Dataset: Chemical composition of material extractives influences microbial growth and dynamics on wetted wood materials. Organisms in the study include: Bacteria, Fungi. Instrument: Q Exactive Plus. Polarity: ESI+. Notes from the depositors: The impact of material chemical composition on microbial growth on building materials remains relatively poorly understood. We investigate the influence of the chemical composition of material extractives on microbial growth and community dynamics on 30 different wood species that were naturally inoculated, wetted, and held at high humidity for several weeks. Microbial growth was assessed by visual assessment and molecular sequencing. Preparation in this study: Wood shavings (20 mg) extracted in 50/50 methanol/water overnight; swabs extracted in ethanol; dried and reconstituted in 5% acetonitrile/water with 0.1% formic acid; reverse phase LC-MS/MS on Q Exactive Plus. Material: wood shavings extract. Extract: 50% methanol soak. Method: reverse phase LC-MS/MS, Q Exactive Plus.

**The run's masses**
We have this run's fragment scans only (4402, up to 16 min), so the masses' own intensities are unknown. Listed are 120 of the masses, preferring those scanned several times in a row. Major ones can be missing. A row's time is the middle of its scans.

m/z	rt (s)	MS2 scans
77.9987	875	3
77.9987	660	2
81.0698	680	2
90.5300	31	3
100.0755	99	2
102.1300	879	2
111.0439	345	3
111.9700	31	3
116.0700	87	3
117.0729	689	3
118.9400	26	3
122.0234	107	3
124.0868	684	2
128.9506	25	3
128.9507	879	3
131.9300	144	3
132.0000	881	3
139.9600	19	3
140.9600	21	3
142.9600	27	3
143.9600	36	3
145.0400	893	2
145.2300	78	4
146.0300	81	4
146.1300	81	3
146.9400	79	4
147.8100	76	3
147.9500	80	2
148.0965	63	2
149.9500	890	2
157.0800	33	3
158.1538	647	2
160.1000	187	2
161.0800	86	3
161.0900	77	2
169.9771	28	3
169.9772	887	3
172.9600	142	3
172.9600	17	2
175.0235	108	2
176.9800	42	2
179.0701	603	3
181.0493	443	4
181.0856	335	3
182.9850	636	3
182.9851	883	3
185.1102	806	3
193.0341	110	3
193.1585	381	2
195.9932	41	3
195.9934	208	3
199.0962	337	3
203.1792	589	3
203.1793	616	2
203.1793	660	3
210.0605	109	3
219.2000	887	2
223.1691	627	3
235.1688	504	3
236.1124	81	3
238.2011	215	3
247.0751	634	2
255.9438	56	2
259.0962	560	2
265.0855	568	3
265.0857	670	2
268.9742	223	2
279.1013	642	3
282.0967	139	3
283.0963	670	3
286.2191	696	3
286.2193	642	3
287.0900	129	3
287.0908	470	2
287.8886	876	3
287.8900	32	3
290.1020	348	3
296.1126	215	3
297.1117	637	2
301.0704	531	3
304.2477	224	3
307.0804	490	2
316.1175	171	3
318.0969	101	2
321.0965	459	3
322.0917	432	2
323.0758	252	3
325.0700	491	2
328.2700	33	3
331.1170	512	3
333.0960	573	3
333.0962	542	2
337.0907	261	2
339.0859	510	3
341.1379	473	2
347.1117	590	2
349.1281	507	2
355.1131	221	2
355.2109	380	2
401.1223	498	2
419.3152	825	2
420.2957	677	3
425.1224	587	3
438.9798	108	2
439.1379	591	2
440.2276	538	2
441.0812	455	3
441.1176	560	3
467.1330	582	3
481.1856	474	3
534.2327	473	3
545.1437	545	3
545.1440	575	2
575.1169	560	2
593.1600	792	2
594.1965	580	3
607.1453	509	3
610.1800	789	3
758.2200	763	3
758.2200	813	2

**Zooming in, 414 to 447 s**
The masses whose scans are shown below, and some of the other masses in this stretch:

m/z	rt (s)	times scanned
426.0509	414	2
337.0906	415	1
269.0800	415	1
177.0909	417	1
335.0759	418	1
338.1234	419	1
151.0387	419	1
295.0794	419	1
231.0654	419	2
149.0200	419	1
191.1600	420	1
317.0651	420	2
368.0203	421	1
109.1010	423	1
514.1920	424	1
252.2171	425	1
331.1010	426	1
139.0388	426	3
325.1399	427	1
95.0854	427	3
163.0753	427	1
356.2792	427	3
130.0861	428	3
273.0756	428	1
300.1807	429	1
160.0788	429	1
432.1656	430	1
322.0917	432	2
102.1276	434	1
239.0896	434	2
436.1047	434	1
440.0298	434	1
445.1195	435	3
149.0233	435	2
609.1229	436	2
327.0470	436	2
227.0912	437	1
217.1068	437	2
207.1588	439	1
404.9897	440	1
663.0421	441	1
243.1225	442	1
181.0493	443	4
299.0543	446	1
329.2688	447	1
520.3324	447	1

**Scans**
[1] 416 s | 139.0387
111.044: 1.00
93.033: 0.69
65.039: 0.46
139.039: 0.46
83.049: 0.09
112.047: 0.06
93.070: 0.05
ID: Composition C7H7O3+; not identified further.

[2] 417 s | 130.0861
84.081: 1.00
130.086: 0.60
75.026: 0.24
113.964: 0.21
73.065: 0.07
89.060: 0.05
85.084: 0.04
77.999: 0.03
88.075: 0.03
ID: Likely formula C6H11NO2 ([M+H]+, ion C6H12NO2+).

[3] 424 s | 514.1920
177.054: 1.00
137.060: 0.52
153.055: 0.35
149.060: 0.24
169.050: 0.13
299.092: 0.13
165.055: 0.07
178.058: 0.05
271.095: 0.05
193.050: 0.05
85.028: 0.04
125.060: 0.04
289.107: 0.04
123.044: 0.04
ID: Likely formula C23H28O12 ([M+NH4]+, ion C23H32NO12+). Likely class: Flavonoids.

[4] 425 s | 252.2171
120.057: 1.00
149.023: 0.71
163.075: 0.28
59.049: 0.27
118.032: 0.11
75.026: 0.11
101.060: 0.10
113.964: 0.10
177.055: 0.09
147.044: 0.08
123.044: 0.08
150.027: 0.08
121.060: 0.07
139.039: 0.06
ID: No formula scored well. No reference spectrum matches.

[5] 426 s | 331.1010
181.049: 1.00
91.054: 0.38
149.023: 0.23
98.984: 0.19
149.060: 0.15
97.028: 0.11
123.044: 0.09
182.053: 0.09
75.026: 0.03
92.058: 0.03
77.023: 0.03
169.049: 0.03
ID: Low-mass fragments fit 123.044 C7H7O2+, 97.028 C5H5O2+, 91.054 C7H7+. Often a marker: 91.054 (benzyl or tropylium); isomers are possible. Tentative formulas, best first: C13H16N4NaO5+, score 0.10; C8H20N4O8P+, score 0.09. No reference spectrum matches.

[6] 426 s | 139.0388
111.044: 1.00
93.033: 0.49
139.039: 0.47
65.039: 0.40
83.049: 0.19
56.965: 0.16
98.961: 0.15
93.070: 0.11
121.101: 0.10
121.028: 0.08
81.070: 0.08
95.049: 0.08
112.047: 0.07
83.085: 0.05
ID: Composition C7H7O3+; not identified further. Possibly formed in the source.

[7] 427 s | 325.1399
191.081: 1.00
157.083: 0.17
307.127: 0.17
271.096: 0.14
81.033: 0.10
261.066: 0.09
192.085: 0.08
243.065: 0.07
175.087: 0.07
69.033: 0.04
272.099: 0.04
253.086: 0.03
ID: Likely Quinoxalinedione + 2Methyl +, Cc1cc2[nH]c(=O)c(=O)n(CC(O)C(O)C(O)CO)c2cc1C (C15H20N2O6, [M+H]+). Likely class: Diazanaphthalenes.
Ranked candidates for C15H20N2O6 [M+H]+:
  Quinoxalinedione + 2Methyl +, Cc1cc2[nH]c(=O)c(=O)n(CC(O)C(O)C(O)CO)c2cc1C (0.80)
  something else (0.20)

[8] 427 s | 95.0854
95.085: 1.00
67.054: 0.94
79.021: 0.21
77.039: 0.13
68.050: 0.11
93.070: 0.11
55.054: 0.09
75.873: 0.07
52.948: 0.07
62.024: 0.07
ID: Composition C7H11+; not identified further. Possibly formed in the source.

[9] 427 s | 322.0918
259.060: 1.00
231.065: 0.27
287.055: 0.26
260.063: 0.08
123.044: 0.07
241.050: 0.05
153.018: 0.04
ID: Composition C15H16NO7+; not identified further.

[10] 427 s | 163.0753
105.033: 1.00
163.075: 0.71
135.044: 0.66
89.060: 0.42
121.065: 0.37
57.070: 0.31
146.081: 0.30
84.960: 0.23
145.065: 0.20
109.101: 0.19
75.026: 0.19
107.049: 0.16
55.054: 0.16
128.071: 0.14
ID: Composition C10H11O2+; not identified further.

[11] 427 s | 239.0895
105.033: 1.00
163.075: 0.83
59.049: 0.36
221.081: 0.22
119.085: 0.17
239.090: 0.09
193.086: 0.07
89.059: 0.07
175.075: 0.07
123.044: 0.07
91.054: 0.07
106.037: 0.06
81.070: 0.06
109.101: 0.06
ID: Best ion formula, uncertain: C10H16NaO5+. This ion alone may not settle the call.

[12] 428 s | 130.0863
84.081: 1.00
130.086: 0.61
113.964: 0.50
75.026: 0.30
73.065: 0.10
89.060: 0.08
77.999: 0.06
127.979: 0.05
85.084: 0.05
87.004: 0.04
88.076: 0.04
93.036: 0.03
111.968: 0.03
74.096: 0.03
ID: Likely formula C6H11NO2 ([M+H]+, ion C6H12NO2+).
Ranked candidates for C6H11NO2 [M+H]+:
  Pipecolic acid, O=C(O)C1CCCCN1 (0.11)
  cycloleucine, NC1(C(=O)O)CCCC1 (0.04)
  something else (0.85)

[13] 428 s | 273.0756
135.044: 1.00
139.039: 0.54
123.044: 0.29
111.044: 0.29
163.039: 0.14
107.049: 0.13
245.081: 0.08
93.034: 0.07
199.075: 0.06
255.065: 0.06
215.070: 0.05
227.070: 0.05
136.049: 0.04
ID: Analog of Dihydrodaidzein (O=C1c2ccc(O)cc2OCC1c1ccc(O)cc1); mass difference +15.9949, +O. Formula C15H12O5, [M+H]+. Reads as an extra oxygen (hydroxylated or oxidized form). The link is tentative.

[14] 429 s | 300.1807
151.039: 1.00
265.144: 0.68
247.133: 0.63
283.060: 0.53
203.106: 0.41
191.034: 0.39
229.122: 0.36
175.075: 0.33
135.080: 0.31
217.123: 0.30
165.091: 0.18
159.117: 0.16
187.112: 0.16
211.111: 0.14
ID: Likely formula C15H22O5 ([M+NH4]+, ion C15H26NO5+).

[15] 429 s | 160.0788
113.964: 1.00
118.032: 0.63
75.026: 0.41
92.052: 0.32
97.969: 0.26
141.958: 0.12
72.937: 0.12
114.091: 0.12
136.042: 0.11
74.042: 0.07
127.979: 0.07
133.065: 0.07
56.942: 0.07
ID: Neutral losses: C3H6 to 118.032. Low-mass fragments fit 114.091 C6H12NO+. No formula scored well. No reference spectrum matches.

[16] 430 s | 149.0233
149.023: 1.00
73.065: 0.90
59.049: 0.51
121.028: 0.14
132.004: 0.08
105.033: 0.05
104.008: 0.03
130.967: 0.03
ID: Neutral losses: CO to 121.028. Best ion formula, uncertain: C8H5O3+. This scan alone may not settle the call. Some main peaks are unassigned, so the spectrum may be mixed.

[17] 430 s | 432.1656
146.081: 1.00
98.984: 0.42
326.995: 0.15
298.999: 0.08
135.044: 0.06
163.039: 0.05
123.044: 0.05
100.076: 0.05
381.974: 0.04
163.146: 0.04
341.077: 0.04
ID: Best ion formula, uncertain: C22H26NO8+. This scan alone may not settle the call.

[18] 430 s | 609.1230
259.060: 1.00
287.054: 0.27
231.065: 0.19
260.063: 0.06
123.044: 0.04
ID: Composition C30H25O14+; not identified further.

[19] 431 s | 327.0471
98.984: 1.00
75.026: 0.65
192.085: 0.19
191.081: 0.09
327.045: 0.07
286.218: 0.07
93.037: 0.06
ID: Composition C15H12NaO7+; not identified further. This ion alone may not settle the call.

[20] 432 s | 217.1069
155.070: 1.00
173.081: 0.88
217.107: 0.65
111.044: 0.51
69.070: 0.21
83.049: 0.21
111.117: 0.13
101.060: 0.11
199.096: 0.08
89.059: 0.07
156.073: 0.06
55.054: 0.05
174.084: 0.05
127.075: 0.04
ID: Composition C10H17O5+; not identified further.

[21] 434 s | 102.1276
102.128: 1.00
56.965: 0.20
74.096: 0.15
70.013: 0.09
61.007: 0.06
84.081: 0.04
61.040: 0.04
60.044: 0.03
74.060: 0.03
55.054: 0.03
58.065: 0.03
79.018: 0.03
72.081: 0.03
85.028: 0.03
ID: Neutral losses: C2H4 to 74.096. Composition C6H16N+; not identified further.

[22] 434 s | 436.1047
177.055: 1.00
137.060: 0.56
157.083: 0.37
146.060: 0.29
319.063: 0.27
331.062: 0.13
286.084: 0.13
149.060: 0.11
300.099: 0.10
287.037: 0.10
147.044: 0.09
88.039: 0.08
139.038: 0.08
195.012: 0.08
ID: Low-mass fragments fit 139.038 C7H7O3+, 137.060 C8H9O2+, 88.039 C3H6NO2+. No formula scored well. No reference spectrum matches.

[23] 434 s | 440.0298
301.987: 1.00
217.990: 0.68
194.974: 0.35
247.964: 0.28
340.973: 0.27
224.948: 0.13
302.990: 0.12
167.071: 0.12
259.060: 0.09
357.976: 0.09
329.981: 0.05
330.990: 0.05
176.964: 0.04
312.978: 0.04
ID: Reads as inorganic or metal-containing ion.

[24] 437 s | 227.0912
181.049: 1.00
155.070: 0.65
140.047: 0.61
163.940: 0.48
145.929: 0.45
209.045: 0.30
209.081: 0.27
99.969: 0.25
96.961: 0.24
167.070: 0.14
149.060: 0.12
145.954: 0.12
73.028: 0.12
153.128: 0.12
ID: Composition C11H15O5+; not identified further.
Ranked candidates for C11H14O5 [M+H]+:
  COc1cc(C(=O)CCO)cc(OC)c1O (0.38)
  3,5-dimethoxy-4-ethoxybenzoic acid, CCOc1c(OC)cc(C(=O)O)cc1OC (0.04)
  3-hydroxy-1-(3-hydroxy-4,5-dimethoxyphenyl)propan-1-one, COc1cc(C(=O)CCO)cc(O)c1OC (0.03)
  something else (0.55)

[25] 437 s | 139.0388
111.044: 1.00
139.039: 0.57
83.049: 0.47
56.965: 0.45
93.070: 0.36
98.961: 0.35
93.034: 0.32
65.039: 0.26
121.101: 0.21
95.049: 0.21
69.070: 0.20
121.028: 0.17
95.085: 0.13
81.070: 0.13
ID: Composition C7H7O3+; not identified further.

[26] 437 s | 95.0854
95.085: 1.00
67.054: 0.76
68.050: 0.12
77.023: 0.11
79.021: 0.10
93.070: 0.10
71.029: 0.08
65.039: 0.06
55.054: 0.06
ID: Composition C7H11+; not identified further. Possibly formed in the source.

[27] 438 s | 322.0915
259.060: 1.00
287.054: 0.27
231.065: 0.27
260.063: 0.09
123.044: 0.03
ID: Composition C15H16NO7+; not identified further.

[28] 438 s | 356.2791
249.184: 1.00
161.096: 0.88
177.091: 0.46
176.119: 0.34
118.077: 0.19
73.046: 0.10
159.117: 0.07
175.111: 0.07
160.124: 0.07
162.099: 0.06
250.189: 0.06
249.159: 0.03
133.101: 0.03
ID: Best ion formula, uncertain: C20H38NO4+.

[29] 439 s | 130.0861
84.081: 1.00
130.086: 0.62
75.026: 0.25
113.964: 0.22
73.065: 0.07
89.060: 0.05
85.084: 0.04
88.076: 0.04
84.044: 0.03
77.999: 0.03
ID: Likely formula C6H11NO2 ([M+H]+, ion C6H12NO2+).

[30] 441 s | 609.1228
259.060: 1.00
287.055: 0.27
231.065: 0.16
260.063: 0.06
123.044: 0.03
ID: Composition C30H25O14+; not identified further.

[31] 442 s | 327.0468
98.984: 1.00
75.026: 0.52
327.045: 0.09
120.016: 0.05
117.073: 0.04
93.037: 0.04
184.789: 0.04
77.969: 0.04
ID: Tentatively Dihydrorobinetin, O=C1c2ccc(O)cc2OC(c2cc(O)c(O)c(O)c2)C1O (C15H12O7, [M+Na]+). This scan alone may not settle the call.
Ranked candidates for C15H12O7 [M+Na]+:
  Dihydrorobinetin, O=C1c2ccc(O)cc2OC(c2cc(O)c(O)c(O)c2)C1O (0.57)
  something else (0.43)

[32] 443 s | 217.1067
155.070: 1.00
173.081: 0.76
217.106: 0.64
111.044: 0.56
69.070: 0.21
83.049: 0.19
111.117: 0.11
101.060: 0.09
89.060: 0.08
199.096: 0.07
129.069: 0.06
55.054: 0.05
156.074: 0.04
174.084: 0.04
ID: Composition C10H17O5+; not identified further.

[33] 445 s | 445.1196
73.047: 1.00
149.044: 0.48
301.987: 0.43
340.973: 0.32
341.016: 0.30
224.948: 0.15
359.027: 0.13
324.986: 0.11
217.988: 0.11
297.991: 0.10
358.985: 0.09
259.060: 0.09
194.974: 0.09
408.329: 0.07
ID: Reads as siloxane background ion.

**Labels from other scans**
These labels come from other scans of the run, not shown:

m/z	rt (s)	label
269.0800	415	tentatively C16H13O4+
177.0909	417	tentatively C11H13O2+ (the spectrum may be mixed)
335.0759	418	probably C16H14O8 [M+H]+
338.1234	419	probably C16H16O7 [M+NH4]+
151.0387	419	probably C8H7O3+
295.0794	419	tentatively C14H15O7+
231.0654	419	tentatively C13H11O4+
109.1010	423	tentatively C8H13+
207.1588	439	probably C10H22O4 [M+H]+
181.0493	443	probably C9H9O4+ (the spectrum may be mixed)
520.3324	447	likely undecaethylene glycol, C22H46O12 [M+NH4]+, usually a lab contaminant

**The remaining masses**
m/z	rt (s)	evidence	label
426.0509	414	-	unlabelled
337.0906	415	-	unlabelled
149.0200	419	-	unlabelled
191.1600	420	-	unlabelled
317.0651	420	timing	probably [M+H-H2O]+ of the molecule that gives 335.0759 (C16H14O8)
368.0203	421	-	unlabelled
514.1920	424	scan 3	probably C23H28O12 [M+NH4]+
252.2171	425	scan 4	unlabelled
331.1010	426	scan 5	unlabelled
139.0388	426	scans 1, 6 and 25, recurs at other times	C7H7O3+ (perhaps background, or a peak's tail)
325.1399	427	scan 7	likely Quinoxalinedione + 2Methyl +, C15H20N2O6 [M+H]+
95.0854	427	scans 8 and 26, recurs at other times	C7H11+ (perhaps background, or a peak's tail)
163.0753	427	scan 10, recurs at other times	C10H11O2+ (perhaps background, or a peak's tail)
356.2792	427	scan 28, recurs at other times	tentatively C20H38NO4+ (perhaps background, or a peak's tail)
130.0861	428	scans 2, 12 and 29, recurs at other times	probably C6H11NO2 [M+H]+ (perhaps background, or a peak's tail)
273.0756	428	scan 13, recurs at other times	probably C15H12O5 [M+H]+ (perhaps background, or a peak's tail)
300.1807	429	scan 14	probably C15H22O5 [M+NH4]+
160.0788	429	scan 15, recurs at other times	unlabelled (perhaps background, or a peak's tail)
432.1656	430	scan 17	tentatively C22H26NO8+
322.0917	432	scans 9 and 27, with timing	probably [M+NH4]+ of the molecule that gives 327.0470 (tentatively Dihydrorobinetin)
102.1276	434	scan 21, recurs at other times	probably C6H16N+ (perhaps background, or a peak's tail)
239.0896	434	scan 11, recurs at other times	tentatively C10H16NaO5+ (perhaps background, or a peak's tail)
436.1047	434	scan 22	unlabelled
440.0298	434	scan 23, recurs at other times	probably an inorganic or metal-containing ion (perhaps background, or a peak's tail)
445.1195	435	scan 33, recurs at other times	probably a siloxane background ion (perhaps background, or a peak's tail)
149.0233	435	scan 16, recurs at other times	tentatively C8H5O3+ (the spectrum may be mixed) (perhaps background, or a peak's tail)
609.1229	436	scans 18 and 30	C30H25O14+
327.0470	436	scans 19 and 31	tentatively Dihydrorobinetin, C15H12O7 [M+Na]+
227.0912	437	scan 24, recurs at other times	C11H15O5+ (perhaps background, or a peak's tail)
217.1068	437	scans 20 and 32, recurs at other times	C10H17O5+ (perhaps background, or a peak's tail)
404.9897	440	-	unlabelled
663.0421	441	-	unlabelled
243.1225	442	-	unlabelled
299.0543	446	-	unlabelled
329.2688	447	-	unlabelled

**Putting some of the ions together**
- At 418 s, 2 masses probably come from one molecule, C16H14O8: 335.0759 [M+H]+ and 317.0651 [M+H-H2O]+.
- At 436 s, 2 masses probably come from one molecule, tentatively Dihydrorobinetin (C15H12O7): 327.0470 [M+Na]+ and 322.0917 [M+NH4]+.